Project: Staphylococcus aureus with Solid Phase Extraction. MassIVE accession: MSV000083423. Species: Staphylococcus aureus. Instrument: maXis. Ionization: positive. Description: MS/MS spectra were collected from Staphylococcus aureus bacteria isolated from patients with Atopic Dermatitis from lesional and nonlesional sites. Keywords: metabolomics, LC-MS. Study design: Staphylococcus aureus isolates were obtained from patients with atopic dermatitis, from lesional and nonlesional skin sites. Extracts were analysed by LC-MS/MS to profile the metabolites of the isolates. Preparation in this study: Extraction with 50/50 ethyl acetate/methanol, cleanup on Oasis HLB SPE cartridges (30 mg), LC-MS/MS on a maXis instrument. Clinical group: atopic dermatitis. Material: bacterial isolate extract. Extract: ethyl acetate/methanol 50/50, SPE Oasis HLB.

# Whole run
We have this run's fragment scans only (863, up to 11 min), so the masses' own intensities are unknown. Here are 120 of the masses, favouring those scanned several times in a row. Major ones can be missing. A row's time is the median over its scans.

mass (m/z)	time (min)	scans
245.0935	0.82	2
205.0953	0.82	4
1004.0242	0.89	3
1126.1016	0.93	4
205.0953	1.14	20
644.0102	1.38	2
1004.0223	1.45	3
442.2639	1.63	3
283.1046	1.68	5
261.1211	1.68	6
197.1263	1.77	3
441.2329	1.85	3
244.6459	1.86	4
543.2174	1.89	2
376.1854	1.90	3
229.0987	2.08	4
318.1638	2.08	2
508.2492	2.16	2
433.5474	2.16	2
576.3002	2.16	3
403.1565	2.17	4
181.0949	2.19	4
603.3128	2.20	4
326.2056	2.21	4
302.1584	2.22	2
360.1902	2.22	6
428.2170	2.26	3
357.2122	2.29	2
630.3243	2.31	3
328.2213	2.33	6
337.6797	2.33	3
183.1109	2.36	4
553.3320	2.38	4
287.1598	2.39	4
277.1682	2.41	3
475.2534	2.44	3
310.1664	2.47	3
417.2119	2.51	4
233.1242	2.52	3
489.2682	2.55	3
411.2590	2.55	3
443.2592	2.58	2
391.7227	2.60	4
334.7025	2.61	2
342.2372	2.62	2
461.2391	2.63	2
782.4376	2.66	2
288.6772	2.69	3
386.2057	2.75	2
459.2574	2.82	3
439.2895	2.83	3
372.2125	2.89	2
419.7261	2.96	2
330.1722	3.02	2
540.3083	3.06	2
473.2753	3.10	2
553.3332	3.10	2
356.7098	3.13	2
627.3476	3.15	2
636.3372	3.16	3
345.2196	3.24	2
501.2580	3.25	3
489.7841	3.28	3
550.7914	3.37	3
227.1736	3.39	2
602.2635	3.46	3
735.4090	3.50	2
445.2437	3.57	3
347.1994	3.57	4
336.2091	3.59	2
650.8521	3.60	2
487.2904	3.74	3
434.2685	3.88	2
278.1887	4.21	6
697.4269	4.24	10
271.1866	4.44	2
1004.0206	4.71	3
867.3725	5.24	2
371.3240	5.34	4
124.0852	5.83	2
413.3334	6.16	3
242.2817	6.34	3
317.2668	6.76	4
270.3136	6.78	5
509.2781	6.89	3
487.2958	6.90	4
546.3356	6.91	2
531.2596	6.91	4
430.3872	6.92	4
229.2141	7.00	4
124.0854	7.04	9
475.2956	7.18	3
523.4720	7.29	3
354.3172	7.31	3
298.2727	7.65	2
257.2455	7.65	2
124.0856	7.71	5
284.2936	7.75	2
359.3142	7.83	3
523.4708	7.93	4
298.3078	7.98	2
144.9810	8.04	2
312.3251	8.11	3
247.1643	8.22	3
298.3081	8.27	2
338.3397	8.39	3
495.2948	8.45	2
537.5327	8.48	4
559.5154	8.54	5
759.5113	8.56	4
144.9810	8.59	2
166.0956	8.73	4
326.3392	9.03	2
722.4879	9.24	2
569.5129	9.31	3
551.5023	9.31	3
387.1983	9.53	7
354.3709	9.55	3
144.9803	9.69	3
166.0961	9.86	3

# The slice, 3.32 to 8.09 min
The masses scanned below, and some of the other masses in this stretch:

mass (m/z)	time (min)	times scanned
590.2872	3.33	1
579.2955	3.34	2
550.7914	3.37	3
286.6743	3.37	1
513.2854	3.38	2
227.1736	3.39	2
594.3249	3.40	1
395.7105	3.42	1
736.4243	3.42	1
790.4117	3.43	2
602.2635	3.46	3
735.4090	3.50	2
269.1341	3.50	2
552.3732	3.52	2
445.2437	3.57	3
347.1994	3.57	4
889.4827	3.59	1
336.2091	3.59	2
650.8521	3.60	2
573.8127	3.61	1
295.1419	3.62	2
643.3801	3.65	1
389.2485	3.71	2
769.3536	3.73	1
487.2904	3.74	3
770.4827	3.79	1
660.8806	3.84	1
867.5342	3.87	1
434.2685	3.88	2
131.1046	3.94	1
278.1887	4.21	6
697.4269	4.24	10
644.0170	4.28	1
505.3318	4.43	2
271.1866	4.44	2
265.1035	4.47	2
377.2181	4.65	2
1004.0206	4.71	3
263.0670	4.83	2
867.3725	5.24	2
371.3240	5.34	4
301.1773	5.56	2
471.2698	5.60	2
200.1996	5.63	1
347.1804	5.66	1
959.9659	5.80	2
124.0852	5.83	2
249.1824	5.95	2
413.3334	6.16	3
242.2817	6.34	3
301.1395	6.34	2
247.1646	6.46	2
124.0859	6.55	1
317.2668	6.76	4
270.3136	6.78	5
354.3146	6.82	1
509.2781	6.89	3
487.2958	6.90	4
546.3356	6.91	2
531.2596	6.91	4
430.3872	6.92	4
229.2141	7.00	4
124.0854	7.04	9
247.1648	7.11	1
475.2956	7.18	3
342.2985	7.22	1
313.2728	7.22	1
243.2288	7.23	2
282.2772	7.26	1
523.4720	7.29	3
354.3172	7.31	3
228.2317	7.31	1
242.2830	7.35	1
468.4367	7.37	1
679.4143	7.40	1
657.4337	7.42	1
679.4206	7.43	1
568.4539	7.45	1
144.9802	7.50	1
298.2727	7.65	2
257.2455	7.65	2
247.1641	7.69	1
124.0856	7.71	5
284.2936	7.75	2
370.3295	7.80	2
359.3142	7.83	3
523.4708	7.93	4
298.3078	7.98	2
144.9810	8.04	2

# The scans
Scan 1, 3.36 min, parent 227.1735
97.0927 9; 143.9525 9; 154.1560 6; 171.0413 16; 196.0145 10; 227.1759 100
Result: Composition C12H23N2O2+; not identified further. A better scan would help confirm this.

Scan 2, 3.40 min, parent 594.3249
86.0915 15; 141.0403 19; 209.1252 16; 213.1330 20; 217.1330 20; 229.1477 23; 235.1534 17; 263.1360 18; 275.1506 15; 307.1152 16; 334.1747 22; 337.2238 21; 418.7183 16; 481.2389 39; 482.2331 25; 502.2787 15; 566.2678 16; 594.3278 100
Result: Tentatively CC(C)CC(NC(=O)C(Cc1ccccc1)NC(=O)C1CCCN1C(=O)C1CCCN1C(=O)C(N)C(C)C)C(=O)O or a related isomer (C30H45N5O6, [M+Na]+). Another ion of the same compound would help confirm this. Estimated probability 0.51.

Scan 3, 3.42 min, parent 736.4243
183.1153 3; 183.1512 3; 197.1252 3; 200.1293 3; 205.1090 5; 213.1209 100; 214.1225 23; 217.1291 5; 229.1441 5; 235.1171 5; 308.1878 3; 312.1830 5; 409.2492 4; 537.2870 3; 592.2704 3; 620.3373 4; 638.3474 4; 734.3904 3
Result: No annotation.

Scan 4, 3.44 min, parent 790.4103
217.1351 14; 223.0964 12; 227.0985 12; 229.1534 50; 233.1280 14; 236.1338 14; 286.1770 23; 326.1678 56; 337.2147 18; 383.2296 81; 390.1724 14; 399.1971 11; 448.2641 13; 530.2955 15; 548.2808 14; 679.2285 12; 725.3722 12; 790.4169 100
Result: Likely CCC(C)C(NC(=O)C1CCCN1C(=O)CNC(=O)C1CCCN1C(=O)C(Cc1ccccc1)NC(=O)C1CCCN1C(=O)C(N)Cc1ccc(O)cc1)C(=O)O or a close isomer (C41H55N7O9, [M+H]+). Estimated probability 0.71.

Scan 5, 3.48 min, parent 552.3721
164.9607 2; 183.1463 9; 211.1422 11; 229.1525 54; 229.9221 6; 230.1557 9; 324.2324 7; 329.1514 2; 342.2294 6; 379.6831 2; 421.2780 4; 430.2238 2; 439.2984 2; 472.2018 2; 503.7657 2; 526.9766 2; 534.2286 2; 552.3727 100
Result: Best ion formula, uncertain: C28H50N5O6+. Estimated probability 0.65.
Ranked candidates for C28H49N5O6 [M+H]+: CCC(C)C(N)C(=O)N1CCCC1C(=O)NC(C(=O)N1CCCC1C(=O)NC(C(=O)O)C(C)CC)C(C)CC (in silico) 0.15; other 0.85

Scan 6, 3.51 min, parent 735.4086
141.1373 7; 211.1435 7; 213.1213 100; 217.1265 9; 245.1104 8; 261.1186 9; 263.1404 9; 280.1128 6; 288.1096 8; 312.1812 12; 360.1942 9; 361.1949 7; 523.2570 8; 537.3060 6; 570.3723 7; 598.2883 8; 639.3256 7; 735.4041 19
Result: Tentatively CC(C)CC(N)C(=O)NC(C(=O)NC(Cc1ccc(O)cc1)C(=O)N1CCCC1C(=O)NC(Cc1ccccc1)C(=O)N1CCCC1C(=O)O)C(C)C or a related isomer (C39H54N6O8, [M+H]+). Estimated probability 0.51. Class: Polypeptides. A better scan would help confirm this.
Ranked candidates for C39H54N6O8 [M+H]+: CC(C)CC(N)C(=O)NC(C(=O)NC(Cc1ccc(O)cc1)C(=O)N1CCCC1C(=O)NC(Cc1ccccc1)C(=O)N1CCCC1C(=O)O)C(C)C 0.31; other 0.69

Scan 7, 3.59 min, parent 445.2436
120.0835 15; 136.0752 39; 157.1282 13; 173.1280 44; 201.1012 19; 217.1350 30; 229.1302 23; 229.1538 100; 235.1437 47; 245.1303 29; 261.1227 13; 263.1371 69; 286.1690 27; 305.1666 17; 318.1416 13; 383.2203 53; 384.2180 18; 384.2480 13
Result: Formula candidates: C23H33N4O5+, score 0.08.

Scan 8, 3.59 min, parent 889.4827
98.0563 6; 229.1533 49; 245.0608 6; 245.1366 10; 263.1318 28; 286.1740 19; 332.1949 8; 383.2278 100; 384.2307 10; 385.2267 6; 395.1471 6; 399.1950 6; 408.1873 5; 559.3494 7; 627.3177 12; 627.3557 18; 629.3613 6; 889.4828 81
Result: Best ion formula, uncertain: C46H65N8O10+. Estimated probability 0.60.
Ranked candidates for C46H64N8O10 [M+H]+: CCC(C)C(NC(=O)C1CCCN1C(=O)CNC(=O)C1CCCN1C(=O)C(Cc1ccccc1)NC(=O)C1CCCN1C(=O)C(Cc1ccc(O)cc1)NC(=O)C(N)C(C)C)C(=O)O 0.14; other 0.86

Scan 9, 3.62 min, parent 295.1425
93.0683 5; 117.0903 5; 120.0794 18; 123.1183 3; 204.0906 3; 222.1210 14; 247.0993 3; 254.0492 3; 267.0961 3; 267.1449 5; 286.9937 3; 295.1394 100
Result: Best ion formula, uncertain: C18H19N2O2+. Estimated probability 0.51.

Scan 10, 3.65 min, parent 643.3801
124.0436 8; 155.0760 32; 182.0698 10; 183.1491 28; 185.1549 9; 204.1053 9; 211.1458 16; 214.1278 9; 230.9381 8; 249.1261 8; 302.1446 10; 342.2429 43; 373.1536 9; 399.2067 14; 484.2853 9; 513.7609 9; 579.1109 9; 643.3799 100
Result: Best ion formula, uncertain: C33H51N6O7+. Estimated probability 0.58.
Ranked candidates for C33H50N6O7 [M+H]+: CCC(C)C(NC(=O)C1CCCN1C(=O)C(Cc1ccccc1)NC(=O)C1CCCN1C(=O)CN)C(=O)NC(CC(C)C)C(=O)O 0.24; CCC(C)C(NC(=O)C(NC(=O)C1CCCN1C(=O)C(Cc1ccccc1)NC(=O)C1CCCN1C(=O)CN)C(C)CC)C(=O)O 0.20; CCC(C)C(N)C(=O)NCC(=O)NC(Cc1ccccc1)C(=O)N1CCCC1C(=O)NC(CC(C)C)C(=O)N1CCCC1C(=O)O 0.11; other 0.45

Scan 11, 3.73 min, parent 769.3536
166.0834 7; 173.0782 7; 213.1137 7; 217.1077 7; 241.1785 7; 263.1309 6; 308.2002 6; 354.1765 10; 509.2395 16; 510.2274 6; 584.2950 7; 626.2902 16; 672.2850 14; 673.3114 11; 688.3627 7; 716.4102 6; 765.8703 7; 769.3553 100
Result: Ion C39H50N6NaO9+, likely [M+Na]+ of C39H50N6O9; structure open. Another ion of the same compound would help confirm this. Estimated probability 0.82.

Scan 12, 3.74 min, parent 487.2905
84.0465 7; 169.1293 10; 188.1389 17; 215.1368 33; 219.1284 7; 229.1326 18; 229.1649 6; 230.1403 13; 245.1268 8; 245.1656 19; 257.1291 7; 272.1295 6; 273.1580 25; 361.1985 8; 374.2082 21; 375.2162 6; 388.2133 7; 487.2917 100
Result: Ion C26H39N4O5+, likely [M+H]+ of C26H38N4O5; structure open. A better scan would help confirm this. Estimated probability 0.72.

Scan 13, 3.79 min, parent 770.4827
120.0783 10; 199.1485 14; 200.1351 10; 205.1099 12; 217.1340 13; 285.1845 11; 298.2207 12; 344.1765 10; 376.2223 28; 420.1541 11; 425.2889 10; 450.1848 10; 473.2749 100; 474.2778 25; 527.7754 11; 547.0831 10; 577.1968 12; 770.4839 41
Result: Ion C40H64N7O8+, likely [M+H]+ of C40H63N7O8; structure open. Estimated probability 0.83. Class: Polypeptides. A better scan would help confirm this.
Ranked candidates for C40H63N7O8 [M+H]+: CC(C)CC(NC(=O)C(Cc1ccccc1)NC(=O)C1CCCN1C(=O)C1CCCN1C(=O)C(NC(=O)C(NC(=O)C(N)C(C)C)C(C)C)C(C)C)C(=O)O (in silico) 0.13; other 0.87

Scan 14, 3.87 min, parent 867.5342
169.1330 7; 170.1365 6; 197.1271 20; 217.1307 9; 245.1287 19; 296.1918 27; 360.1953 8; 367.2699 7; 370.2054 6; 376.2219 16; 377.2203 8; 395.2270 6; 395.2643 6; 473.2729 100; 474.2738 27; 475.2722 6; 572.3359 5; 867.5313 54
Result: Ion C45H71N8O9+, likely [M+H]+ of C45H70N8O9; structure open. A better scan would help confirm this. Estimated probability 0.74.

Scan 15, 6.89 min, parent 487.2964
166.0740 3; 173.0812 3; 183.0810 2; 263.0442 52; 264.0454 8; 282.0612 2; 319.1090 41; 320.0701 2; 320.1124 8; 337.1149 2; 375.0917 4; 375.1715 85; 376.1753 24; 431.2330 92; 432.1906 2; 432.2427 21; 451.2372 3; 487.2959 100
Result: Precursor loses C4H8 to 431.2330. Tentatively CC(C)(C)c1cc2c(c(C(C)(C)C)c1)OP(=O)(O)Oc1c(cc(C(C)(C)C)cc1C(C)(C)C)C2 (C29H43O4P, [M+H]+). Estimated probability 0.56. Class: Organic phosphoric acids and derivatives.
Ranked candidates for C29H43O4P [M+H]+: CC(C)(C)c1cc2c(c(C(C)(C)C)c1)OP(=O)(O)Oc1c(cc(C(C)(C)C)cc1C(C)(C)C)C2 0.56; COP1(=O)Oc2c(cc(C(C)(C)C)cc2C(C)(C)C)-c2cc(C(C)(C)C)cc(C(C)(C)C)c2O1 0.03; CC(C)(C)c1cc(C(C)(C)C)c2cc1Cc1cc(c(C(C)(C)C)cc1C(C)(C)C)OP(=O)(O)O2 0.03; other 0.38

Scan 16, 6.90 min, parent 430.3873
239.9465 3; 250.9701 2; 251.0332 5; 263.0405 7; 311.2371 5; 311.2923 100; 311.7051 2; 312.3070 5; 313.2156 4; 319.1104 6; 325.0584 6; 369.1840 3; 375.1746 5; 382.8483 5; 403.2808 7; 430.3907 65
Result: Best ion formula, uncertain: C25H52NO4+. A better scan would help confirm this. Estimated probability 0.72.

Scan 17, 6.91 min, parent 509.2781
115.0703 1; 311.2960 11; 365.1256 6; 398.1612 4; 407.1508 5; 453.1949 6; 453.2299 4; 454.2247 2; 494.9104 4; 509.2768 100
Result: Comes out with scan 15, and the two masses fit one molecule, C29H43O4P, as [M+H]+ there and [M+Na]+ here. That would make the ion C29H43NaO4P+.

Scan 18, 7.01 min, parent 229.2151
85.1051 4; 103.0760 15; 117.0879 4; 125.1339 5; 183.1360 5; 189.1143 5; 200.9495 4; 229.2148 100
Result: Ion C14H29O2+, likely [M+H]+ of C14H28O2; structure open.

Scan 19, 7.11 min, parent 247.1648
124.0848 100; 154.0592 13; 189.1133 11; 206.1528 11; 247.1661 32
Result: Composition C12H19N6+; not identified further. A better scan would help confirm this. Estimated probability 0.93.

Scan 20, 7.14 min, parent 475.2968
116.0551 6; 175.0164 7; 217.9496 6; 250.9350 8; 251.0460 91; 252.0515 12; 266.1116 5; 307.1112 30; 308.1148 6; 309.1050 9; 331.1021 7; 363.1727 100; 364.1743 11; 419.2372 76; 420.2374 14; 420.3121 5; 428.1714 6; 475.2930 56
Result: Precursor loses C4H8 to 419.2372. Ion C28H44O4P+, likely [M+H]+ of C28H43O4P; structure open. Estimated probability 0.87. Class: Organic phosphoric acids and derivatives.

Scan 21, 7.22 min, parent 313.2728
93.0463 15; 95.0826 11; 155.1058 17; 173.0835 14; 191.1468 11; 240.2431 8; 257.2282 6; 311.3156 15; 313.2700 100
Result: Best ion formula, uncertain: C19H37O3+.

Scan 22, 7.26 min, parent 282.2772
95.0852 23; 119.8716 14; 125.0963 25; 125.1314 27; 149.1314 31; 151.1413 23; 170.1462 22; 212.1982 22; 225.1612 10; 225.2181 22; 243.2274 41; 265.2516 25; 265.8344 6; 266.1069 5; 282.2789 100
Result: Precursor loses NH3 to 265.2516. Best ion formula, uncertain: C18H36NO+. Estimated probability 0.64.

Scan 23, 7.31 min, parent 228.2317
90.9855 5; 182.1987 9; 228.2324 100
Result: Best ion formula, uncertain: C14H30NO+. A better scan would help confirm this.

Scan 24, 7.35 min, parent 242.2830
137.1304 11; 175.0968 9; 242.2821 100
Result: Best ion formula, uncertain: C16H36N+. A better scan would help confirm this.

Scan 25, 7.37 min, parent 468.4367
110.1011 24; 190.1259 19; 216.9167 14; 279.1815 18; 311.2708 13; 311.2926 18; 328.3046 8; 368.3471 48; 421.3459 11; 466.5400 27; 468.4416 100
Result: Composition C29H58NO3+; not identified further. A better scan would help confirm this.

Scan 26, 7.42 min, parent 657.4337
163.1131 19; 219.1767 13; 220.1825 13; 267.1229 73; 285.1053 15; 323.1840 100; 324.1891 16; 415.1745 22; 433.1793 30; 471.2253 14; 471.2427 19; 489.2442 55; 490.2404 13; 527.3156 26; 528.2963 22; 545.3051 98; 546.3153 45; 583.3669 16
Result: Ion C39H61O8+, likely [M+H]+ of C39H60O8; structure open. A better scan would help confirm this. Estimated probability 0.72.
Ranked candidates for C39H60O8 [M+H]+: CC(C)(C)c1cc(CCC(=O)OCC(CO)(CO)COC(=O)CCc2cc(C(C)(C)C)c(O)c(C(C)(C)C)c2)cc(C(C)(C)C)c1O 0.33; CC(C)(C)c1cc(CCC(=O)OCC(C)(COC(=O)CCc2cc(C(C)(C)C)c(O)c(C(C)(C)C)c2)C(O)O)cc(C(C)(C)C)c1O 0.05; CC(C)(C)c1cc(CCC(=O)OCOCCCOCOC(=O)CCc2cc(C(C)(C)C)c(O)c(C(C)(C)C)c2)cc(C(C)(C)C)c1O 0.03; other 0.59

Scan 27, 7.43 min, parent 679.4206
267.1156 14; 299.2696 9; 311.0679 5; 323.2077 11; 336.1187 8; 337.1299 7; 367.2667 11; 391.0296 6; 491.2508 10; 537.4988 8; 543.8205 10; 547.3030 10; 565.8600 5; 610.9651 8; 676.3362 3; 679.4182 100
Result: Comes out with scan 26, and the two masses fit one molecule, C39H60O8, as [M+H]+ there and [M+Na]+ here. The ion is then C39H60NaO8+.

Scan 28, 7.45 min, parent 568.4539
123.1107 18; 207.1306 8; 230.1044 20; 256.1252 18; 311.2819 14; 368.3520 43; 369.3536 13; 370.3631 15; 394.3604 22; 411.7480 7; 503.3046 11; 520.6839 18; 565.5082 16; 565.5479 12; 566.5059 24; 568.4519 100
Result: Best ion formula, uncertain: C33H62NO6+. A better scan would help confirm this.

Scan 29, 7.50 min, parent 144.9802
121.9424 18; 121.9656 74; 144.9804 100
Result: Likely inorganic or metal-containing ion. Estimated probability 0.80.

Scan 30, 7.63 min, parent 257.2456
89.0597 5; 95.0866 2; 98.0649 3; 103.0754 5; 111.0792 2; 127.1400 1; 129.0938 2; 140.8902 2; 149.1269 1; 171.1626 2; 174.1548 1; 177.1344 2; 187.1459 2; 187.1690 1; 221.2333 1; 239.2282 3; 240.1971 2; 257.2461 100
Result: Ion C16H33O2+, likely [M+H]+ of C16H32O2; structure open.

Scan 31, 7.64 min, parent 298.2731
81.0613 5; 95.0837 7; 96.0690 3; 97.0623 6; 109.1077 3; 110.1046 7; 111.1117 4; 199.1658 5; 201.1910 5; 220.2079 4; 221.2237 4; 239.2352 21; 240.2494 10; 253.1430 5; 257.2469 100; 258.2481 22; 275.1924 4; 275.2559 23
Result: Composition C18H36NO2+; not identified further. A better scan would help confirm this. Estimated probability 0.91.

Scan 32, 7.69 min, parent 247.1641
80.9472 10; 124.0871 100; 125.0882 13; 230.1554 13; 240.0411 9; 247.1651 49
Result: Best ion formula, uncertain: C12H19N6+. A better scan would help confirm this. Estimated probability 0.89.

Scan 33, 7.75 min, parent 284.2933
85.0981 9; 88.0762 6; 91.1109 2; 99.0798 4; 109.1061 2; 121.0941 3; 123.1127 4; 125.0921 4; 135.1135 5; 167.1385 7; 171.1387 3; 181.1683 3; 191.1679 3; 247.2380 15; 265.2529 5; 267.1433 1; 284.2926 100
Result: Best ion formula, uncertain: C18H38NO+.

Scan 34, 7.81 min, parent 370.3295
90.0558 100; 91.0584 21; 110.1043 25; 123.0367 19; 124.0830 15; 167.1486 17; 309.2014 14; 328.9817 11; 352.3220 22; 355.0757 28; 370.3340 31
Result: Best ion formula, uncertain: C22H44NO3+.

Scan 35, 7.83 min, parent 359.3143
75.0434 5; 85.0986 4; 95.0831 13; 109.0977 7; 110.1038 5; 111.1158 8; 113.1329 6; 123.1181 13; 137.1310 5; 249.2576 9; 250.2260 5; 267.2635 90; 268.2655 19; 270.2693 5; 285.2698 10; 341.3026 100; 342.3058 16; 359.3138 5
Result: Precursor loses H2O to 341.3026. Composition C21H43O4+; not identified further. A better scan would help confirm this. Much of the strong signal is not assigned to this ion.

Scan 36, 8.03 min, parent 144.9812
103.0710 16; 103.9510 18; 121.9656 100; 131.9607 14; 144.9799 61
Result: Likely inorganic or metal-containing ion. Estimated probability 0.80.

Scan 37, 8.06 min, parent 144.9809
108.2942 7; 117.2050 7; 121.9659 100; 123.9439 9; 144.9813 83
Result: Best ion formula, uncertain: C2H7ClO3P+. A better scan would help confirm this. Much of the strong signal is not assigned to this ion.

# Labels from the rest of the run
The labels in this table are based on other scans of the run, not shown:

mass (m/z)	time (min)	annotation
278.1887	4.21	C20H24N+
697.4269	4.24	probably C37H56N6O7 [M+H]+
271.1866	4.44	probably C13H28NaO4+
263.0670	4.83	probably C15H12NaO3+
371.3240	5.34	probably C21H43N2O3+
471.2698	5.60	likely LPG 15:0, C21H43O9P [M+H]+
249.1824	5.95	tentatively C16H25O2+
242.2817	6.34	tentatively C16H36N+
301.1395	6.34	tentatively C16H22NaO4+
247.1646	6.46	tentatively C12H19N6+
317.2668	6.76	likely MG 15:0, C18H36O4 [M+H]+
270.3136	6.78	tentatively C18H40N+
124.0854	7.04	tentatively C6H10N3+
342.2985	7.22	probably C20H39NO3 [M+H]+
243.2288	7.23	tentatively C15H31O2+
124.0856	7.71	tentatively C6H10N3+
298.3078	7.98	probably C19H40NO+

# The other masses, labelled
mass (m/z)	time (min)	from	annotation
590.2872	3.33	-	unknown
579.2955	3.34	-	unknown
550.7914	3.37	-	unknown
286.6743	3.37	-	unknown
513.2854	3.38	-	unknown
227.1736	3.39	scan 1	probably C12H23N2O2+
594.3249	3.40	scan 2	tentatively CC(C)CC(NC(=O)C(Cc1ccccc1)NC(=O)C1CCCN1C(=O)C1CCCN1C(=O)C(N)C(C)C)C(=O)O or an isomer, C30H45N5O6 [M+Na]+
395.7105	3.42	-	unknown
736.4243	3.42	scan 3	unknown
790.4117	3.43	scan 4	likely CCC(C)C(NC(=O)C1CCCN1C(=O)CNC(=O)C1CCCN1C(=O)C(Cc1ccccc1)NC(=O)C1CCCN1C(=O)C(N)Cc1ccc(O)cc1)C(=O)O or an isomer, C41H55N7O9 [M+H]+
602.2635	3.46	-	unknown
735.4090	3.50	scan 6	tentatively CC(C)CC(N)C(=O)NC(C(=O)NC(Cc1ccc(O)cc1)C(=O)N1CCCC1C(=O)NC(Cc1ccccc1)C(=O)N1CCCC1C(=O)O)C(C)C or an isomer, C39H54N6O8 [M+H]+
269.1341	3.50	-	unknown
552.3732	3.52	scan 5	tentatively C28H50N5O6+
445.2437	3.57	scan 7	unknown
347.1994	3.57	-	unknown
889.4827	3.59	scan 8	tentatively C46H65N8O10+
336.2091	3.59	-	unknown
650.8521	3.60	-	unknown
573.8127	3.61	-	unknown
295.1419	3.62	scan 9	tentatively C18H19N2O2+
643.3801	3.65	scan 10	tentatively C33H51N6O7+
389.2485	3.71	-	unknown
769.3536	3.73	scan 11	probably C39H50N6O9 [M+Na]+
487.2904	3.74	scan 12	probably C26H38N4O5 [M+H]+
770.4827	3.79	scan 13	probably C40H63N7O8 [M+H]+
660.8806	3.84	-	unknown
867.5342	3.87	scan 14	probably C45H70N8O9 [M+H]+
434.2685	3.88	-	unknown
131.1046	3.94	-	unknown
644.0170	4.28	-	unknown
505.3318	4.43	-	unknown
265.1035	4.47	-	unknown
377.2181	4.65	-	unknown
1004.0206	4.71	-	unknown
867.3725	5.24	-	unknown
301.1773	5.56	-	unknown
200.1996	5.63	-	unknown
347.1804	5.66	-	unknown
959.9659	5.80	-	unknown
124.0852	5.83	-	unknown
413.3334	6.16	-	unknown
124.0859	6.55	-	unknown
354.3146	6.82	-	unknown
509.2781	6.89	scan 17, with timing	probably [M+Na]+ of the molecule that gives 487.2958 (C29H43O4P), usually a lab contaminant
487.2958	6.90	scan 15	tentatively CC(C)(C)c1cc2c(c(C(C)(C)C)c1)OP(=O)(O)Oc1c(cc(C(C)(C)C)cc1C(C)(C)C)C2, C29H43O4P [M+H]+, usually a lab contaminant
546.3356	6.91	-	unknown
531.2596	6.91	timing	probably [M+2Na-H]+ of the molecule that gives 487.2958 (C29H43O4P), usually a lab contaminant
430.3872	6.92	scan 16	tentatively C25H52NO4+
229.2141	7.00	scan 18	probably C14H28O2 [M+H]+
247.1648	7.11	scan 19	probably C12H19N6+
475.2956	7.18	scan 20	probably C28H43O4P [M+H]+
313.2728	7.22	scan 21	tentatively C19H37O3+
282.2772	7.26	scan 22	tentatively C18H36NO+
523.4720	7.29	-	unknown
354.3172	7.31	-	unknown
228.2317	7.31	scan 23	tentatively C14H30NO+
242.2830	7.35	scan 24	tentatively C16H36N+
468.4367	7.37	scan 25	probably C29H58NO3+
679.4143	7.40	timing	probably [M+Na]+ of the molecule that gives 657.4337 (C39H60O8)
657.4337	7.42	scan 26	probably C39H60O8 [M+H]+
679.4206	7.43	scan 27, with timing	probably [M+Na]+ of the molecule that gives 657.4337 (C39H60O8)
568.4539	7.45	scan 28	tentatively C33H62NO6+
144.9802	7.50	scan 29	probably an inorganic or metal-containing ion
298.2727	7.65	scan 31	probably C18H36NO2+
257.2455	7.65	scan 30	probably C16H32O2 [M+H]+
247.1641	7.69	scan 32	tentatively C12H19N6+
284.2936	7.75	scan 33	tentatively C18H38NO+
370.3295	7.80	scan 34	tentatively C22H44NO3+
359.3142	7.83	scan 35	probably C21H43O4+ (the spectrum may be mixed)
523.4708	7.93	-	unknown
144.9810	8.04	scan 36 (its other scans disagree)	probably an inorganic or metal-containing ion

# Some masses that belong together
- At 6.90 min, 3 masses probably come from one molecule, tentatively CC(C)(C)c1cc2c(c(C(C)(C)C)c1)OP(=O)(O)Oc1c(cc(C(C)(C)C)cc1C(C)(C)C)C2 (C29H43O4P), usually a lab contaminant: 487.2958 [M+H]+, 509.2781 [M+Na]+ and 531.2596 [M+2Na-H]+.
- At 7.42 min, 3 masses probably come from one molecule, C39H60O8: 657.4337 [M+H]+, 679.4143 [M+Na]+ and 679.4206 [M+Na]+.